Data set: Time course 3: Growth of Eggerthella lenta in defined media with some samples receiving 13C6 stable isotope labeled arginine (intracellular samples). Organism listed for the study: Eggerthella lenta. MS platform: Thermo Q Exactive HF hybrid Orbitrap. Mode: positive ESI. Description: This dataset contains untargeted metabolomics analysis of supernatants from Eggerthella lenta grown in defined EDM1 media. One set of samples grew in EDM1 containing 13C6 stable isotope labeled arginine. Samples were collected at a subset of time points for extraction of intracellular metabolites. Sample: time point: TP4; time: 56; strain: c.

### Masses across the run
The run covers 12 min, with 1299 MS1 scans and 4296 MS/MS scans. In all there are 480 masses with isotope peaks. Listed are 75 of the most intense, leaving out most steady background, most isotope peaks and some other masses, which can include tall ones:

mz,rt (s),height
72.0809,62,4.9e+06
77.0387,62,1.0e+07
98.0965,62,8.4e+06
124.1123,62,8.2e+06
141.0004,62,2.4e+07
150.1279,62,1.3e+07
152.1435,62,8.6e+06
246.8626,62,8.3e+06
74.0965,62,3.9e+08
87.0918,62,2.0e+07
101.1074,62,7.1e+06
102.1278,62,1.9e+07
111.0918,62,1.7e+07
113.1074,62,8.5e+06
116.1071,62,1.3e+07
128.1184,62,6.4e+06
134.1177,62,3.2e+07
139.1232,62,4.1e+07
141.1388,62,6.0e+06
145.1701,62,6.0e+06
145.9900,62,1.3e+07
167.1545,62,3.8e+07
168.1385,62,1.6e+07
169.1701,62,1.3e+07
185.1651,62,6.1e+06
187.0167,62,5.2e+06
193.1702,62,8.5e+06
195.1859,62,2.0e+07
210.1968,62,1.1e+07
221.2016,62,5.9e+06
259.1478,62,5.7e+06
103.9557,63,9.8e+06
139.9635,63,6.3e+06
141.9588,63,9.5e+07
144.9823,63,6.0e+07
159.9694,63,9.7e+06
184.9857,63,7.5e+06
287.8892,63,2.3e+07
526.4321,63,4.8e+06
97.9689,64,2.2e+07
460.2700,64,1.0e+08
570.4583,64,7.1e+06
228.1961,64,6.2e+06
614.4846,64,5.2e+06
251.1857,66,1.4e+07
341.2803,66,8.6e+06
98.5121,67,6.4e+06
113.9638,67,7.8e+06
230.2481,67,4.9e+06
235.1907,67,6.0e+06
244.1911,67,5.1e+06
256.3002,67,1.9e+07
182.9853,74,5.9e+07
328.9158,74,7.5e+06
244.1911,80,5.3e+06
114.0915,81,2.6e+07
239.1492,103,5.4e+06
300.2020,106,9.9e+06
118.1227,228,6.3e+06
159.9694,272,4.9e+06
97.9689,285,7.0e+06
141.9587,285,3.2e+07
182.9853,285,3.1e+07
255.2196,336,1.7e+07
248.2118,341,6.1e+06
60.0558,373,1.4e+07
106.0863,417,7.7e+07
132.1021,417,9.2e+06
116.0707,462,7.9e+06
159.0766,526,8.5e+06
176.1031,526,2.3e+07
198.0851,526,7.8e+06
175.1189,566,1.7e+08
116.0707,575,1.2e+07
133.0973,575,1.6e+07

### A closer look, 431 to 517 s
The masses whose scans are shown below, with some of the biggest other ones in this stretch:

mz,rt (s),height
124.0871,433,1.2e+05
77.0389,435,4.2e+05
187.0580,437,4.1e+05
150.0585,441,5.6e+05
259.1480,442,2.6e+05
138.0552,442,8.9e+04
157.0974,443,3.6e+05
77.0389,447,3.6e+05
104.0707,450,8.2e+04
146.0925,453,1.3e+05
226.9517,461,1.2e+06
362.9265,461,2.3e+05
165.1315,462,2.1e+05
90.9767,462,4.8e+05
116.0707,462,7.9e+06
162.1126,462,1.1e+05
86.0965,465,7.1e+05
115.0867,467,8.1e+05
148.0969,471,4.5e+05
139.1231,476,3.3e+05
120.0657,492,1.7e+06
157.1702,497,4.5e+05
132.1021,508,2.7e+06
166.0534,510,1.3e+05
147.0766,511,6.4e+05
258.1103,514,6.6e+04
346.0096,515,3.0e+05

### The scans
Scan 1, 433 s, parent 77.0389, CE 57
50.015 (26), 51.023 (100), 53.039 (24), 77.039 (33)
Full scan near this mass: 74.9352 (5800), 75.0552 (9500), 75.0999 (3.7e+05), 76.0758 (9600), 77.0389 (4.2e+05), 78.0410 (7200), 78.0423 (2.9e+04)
Tentative composition C6H5+.
Candidates for C6H6O [M+H-H2O]+, with the chance of each:
  Phenol, Oc1ccccc1 0.39
  not listed 0.61
Fragment ions:
  m/z 50.015 C4H2+•
  m/z 51.023 C4H3+ loss of C2H2
  m/z 77.039 C6H5+ (precursor)

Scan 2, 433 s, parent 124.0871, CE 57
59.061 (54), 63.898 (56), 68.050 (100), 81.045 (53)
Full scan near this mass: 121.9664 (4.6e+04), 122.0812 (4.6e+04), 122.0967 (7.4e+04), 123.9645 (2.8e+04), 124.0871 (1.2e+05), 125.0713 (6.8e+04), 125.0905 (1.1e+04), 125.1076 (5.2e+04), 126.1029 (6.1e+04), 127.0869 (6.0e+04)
Likely formula C6H9N3 ([M+H]+, ion C6H10N3+).
Candidates for C6H9N3 [M+H]+, with the chance of each:
  Ampyzine, CN(C)c1cnccn1 0.41
  4,5,6,7-tetrahydropyrazolo[1,5-a]pyrazine, c1cc2n(n1)CCNC2 0.04
  not listed 0.55
Fragment ions:
  m/z 59.061 C2H7N2+ loss of C4H3N
  m/z 68.050 C4H6N+ loss of C2H4N2
  m/z 81.045 C4H5N2+ loss of C2H5N

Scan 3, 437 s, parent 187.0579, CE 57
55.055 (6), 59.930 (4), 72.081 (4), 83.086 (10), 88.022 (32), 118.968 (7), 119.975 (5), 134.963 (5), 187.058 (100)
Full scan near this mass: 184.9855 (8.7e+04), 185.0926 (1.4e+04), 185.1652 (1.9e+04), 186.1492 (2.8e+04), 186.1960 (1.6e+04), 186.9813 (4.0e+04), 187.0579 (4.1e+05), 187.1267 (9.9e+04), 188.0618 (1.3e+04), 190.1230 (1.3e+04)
Tentative composition C6H12NaO5+. The call may need more than this one scan.

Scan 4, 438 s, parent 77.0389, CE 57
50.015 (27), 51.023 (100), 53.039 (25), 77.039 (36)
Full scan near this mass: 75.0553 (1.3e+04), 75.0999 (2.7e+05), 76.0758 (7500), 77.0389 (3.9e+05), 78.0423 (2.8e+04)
Composition C6H5+; not identified further.
Fragment ions:
  m/z 50.015 C4H2+•
  m/z 51.023 C4H3+ loss of C2H2
  m/z 77.039 C6H5+ (precursor)

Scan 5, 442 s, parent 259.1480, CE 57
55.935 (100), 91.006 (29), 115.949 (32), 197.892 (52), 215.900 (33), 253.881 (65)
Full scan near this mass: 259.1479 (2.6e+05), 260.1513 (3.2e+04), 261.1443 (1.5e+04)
Likely inorganic or metal-containing ion.

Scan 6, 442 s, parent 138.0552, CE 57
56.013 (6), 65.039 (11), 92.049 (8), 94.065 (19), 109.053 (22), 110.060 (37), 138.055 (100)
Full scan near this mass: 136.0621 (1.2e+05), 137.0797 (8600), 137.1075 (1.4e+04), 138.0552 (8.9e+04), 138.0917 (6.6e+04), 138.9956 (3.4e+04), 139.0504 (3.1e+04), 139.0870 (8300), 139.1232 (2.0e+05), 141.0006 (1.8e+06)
Composition C7H8NO2+; not identified further.
Fragment ions:
  m/z 56.013 C2H2NO+ loss of C5H6O
  m/z 65.039 C5H5+ loss of C2H3NO2
  m/z 92.049 C6H6N+ loss of CH2O2
  m/z 94.065 C6H8N+ loss of CO2
  m/z 109.053 C6H7NO+•
  m/z 110.060 C6H8NO+ loss of CO
  m/z 138.055 C7H8NO2+ (precursor)

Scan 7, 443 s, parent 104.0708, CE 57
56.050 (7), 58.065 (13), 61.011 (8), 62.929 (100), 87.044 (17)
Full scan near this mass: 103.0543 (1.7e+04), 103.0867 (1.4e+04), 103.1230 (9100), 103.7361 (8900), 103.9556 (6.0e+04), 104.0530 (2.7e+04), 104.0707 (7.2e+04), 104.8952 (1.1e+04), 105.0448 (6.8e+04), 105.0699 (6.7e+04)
Composition C4H10NO2+; not identified further. This scan alone may not settle the call. Much of the strong signal is not assigned to this ion. The spectrum may be mixed.

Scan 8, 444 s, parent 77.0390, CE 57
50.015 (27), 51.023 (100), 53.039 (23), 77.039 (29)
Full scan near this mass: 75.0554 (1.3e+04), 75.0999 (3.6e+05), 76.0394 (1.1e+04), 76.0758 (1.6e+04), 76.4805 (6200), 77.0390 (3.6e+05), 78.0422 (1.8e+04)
Composition C6H5+; not identified further. Possibly formed in the source.
Fragment ions:
  m/z 50.015 C4H2+•
  m/z 51.023 C4H3+ loss of C2H2
  m/z 77.039 C6H5+ (precursor)

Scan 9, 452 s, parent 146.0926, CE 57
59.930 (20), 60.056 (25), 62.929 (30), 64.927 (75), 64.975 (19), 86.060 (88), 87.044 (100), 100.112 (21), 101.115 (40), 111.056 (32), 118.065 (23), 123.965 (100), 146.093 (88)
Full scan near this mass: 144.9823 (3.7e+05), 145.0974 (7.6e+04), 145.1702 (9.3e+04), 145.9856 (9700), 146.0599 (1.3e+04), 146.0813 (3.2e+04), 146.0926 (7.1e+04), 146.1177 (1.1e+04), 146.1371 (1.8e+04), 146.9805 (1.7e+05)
Composition C5H12N3O2+; not identified further. This scan alone may not settle the call. The spectrum may be mixed.

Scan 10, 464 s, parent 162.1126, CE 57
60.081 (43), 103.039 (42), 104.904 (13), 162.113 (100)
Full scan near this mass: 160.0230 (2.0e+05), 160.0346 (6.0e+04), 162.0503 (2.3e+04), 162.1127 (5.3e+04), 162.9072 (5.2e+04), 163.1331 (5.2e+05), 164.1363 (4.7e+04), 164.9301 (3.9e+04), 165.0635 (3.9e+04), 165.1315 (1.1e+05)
Composition C7H16NO3+; not identified further.
Fragment ions:
  m/z 60.081 C3H10N+ loss of C4H6O3
  m/z 103.039 C4H7O3+ loss of C3H9N
  m/z 162.113 C7H16NO3+ (precursor)

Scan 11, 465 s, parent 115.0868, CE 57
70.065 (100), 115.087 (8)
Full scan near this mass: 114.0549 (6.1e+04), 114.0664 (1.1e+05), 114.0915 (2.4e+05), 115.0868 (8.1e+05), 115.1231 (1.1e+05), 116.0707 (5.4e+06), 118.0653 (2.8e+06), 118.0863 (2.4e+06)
Composition C5H11N2O+; not identified further.
Candidates, with the chance of each:
  3-aminopiperidin-2-one, NC1CCCNC1=O as [M+H]+ 0.34
  Ornithine, NCCCC(N)C(=O)O as [M+H-H2O]+ 0.28
  prolinamide, NC(=O)C1CCCN1 as [M+H]+ 0.07
  not listed 0.31
Fragment ions:
  m/z 70.065 C4H8N+ loss of CH3NO
  m/z 115.087 C5H11N2O+ (precursor)

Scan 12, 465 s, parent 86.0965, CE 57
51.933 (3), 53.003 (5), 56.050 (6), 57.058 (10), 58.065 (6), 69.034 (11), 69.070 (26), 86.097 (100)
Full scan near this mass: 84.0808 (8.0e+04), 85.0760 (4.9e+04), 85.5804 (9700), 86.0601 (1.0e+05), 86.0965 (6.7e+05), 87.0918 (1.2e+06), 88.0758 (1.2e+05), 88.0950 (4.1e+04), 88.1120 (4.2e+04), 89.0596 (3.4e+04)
Composition C5H12N+; not identified further. Possibly formed in the source.
Fragment ions:
  m/z 56.050 C3H6N+ loss of C2H6
  m/z 58.065 C3H8N+ loss of C2H4
  m/z 69.070 C5H9+ loss of NH3
  m/z 86.097 C5H12N+ (precursor)

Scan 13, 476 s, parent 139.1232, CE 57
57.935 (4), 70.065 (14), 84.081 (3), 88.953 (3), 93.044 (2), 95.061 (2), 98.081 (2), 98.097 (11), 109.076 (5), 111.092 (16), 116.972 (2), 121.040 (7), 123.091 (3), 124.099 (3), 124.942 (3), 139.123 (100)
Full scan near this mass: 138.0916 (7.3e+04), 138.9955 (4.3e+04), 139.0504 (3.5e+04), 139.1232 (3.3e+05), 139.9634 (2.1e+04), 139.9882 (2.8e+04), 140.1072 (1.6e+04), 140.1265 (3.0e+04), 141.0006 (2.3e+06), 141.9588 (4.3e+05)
Composition C8H15N2+; not identified further.
Fragment ions:
  m/z 70.065 C4H8N+ loss of C4H7N
  m/z 84.081 C5H10N+ loss of C3H5N
  m/z 95.061 C5H7N2+ loss of C3H8
  m/z 98.097 C6H12N+ loss of C2H3N
  m/z 109.076 C6H9N2+ loss of C2H6
  m/z 111.092 C6H11N2+ loss of C2H4
  m/z 123.091 C7H11N2+ loss of CH4
  m/z 139.123 C8H15N2+ (precursor)

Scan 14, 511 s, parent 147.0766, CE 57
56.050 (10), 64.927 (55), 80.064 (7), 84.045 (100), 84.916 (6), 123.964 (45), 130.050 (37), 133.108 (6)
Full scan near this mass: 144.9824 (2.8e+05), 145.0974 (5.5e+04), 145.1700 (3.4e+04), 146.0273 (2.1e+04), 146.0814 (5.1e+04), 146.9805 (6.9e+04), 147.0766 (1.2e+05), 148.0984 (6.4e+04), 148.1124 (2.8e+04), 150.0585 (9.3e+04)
[M+H]+ of C5H10N2O3, probably Glutamine, NC(=O)CCC(N)C(=O)O. Likely class: Carboxylic acids and derivatives. This scan alone may not settle the call.
Candidates for C5H10N2O3 [M+H]+, with the chance of each:
  Glutamine, NC(=O)CCC(N)C(=O)O 0.76
  not listed 0.24
Fragment ions:
  m/z 56.050 C3H6N+ loss of C2H5NO3
  m/z 84.045 C4H6NO+ loss of CH5NO2
  m/z 130.050 C5H8NO3+ loss of NH3

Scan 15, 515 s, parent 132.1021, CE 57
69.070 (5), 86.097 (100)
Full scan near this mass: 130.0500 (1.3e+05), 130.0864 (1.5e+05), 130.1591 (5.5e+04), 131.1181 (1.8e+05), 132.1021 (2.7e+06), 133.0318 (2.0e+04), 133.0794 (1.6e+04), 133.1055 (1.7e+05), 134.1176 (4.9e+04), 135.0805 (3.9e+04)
Likely formula C6H13NO2 ([M+H]+, ion C6H14NO2+).
Candidates for C6H13NO2 [M+H]+, with the chance of each:
  Leucine, CC(C)CC(N)C(=O)O 0.34
  Isoleucine, CCC(C)C(N)C(=O)O 0.09
  not listed 0.57
Fragment ions:
  m/z 69.070 C5H9+ loss of CH5NO2
  m/z 86.097 C5H12N+ loss of CH2O2

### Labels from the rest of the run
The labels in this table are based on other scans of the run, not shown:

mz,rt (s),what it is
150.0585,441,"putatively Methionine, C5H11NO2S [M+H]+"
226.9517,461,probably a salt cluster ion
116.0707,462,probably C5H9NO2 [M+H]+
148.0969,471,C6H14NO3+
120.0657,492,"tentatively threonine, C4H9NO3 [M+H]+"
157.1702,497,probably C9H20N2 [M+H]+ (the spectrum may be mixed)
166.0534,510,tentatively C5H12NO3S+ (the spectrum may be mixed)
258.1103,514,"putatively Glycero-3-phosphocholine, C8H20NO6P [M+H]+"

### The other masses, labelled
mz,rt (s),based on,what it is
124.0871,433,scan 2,probably C6H9N3 [M+H]+
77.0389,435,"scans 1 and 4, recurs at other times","tentatively C6H5+ (perhaps background, or a peak's tail)"
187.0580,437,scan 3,tentatively C6H12NaO5+
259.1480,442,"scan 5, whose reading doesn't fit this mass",no label
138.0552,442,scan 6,C7H8NO2+
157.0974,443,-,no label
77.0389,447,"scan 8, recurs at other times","C6H5+ (perhaps background, or a peak's tail)"
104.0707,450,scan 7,probably C4H10NO2+ (the spectrum may be mixed)
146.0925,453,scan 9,probably C5H12N3O2+ (the spectrum may be mixed)
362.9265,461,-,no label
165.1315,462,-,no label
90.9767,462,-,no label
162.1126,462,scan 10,C7H16NO3+
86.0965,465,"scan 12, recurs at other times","C5H12N+ (perhaps background, or a peak's tail)"
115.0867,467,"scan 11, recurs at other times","C5H11N2O+ (perhaps background, or a peak's tail)"
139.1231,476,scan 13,C8H15N2+
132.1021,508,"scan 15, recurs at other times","probably C6H13NO2 [M+H]+ (perhaps background, or a peak's tail)"
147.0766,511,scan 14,"likely Glutamine, C5H10N2O3 [M+H]+"
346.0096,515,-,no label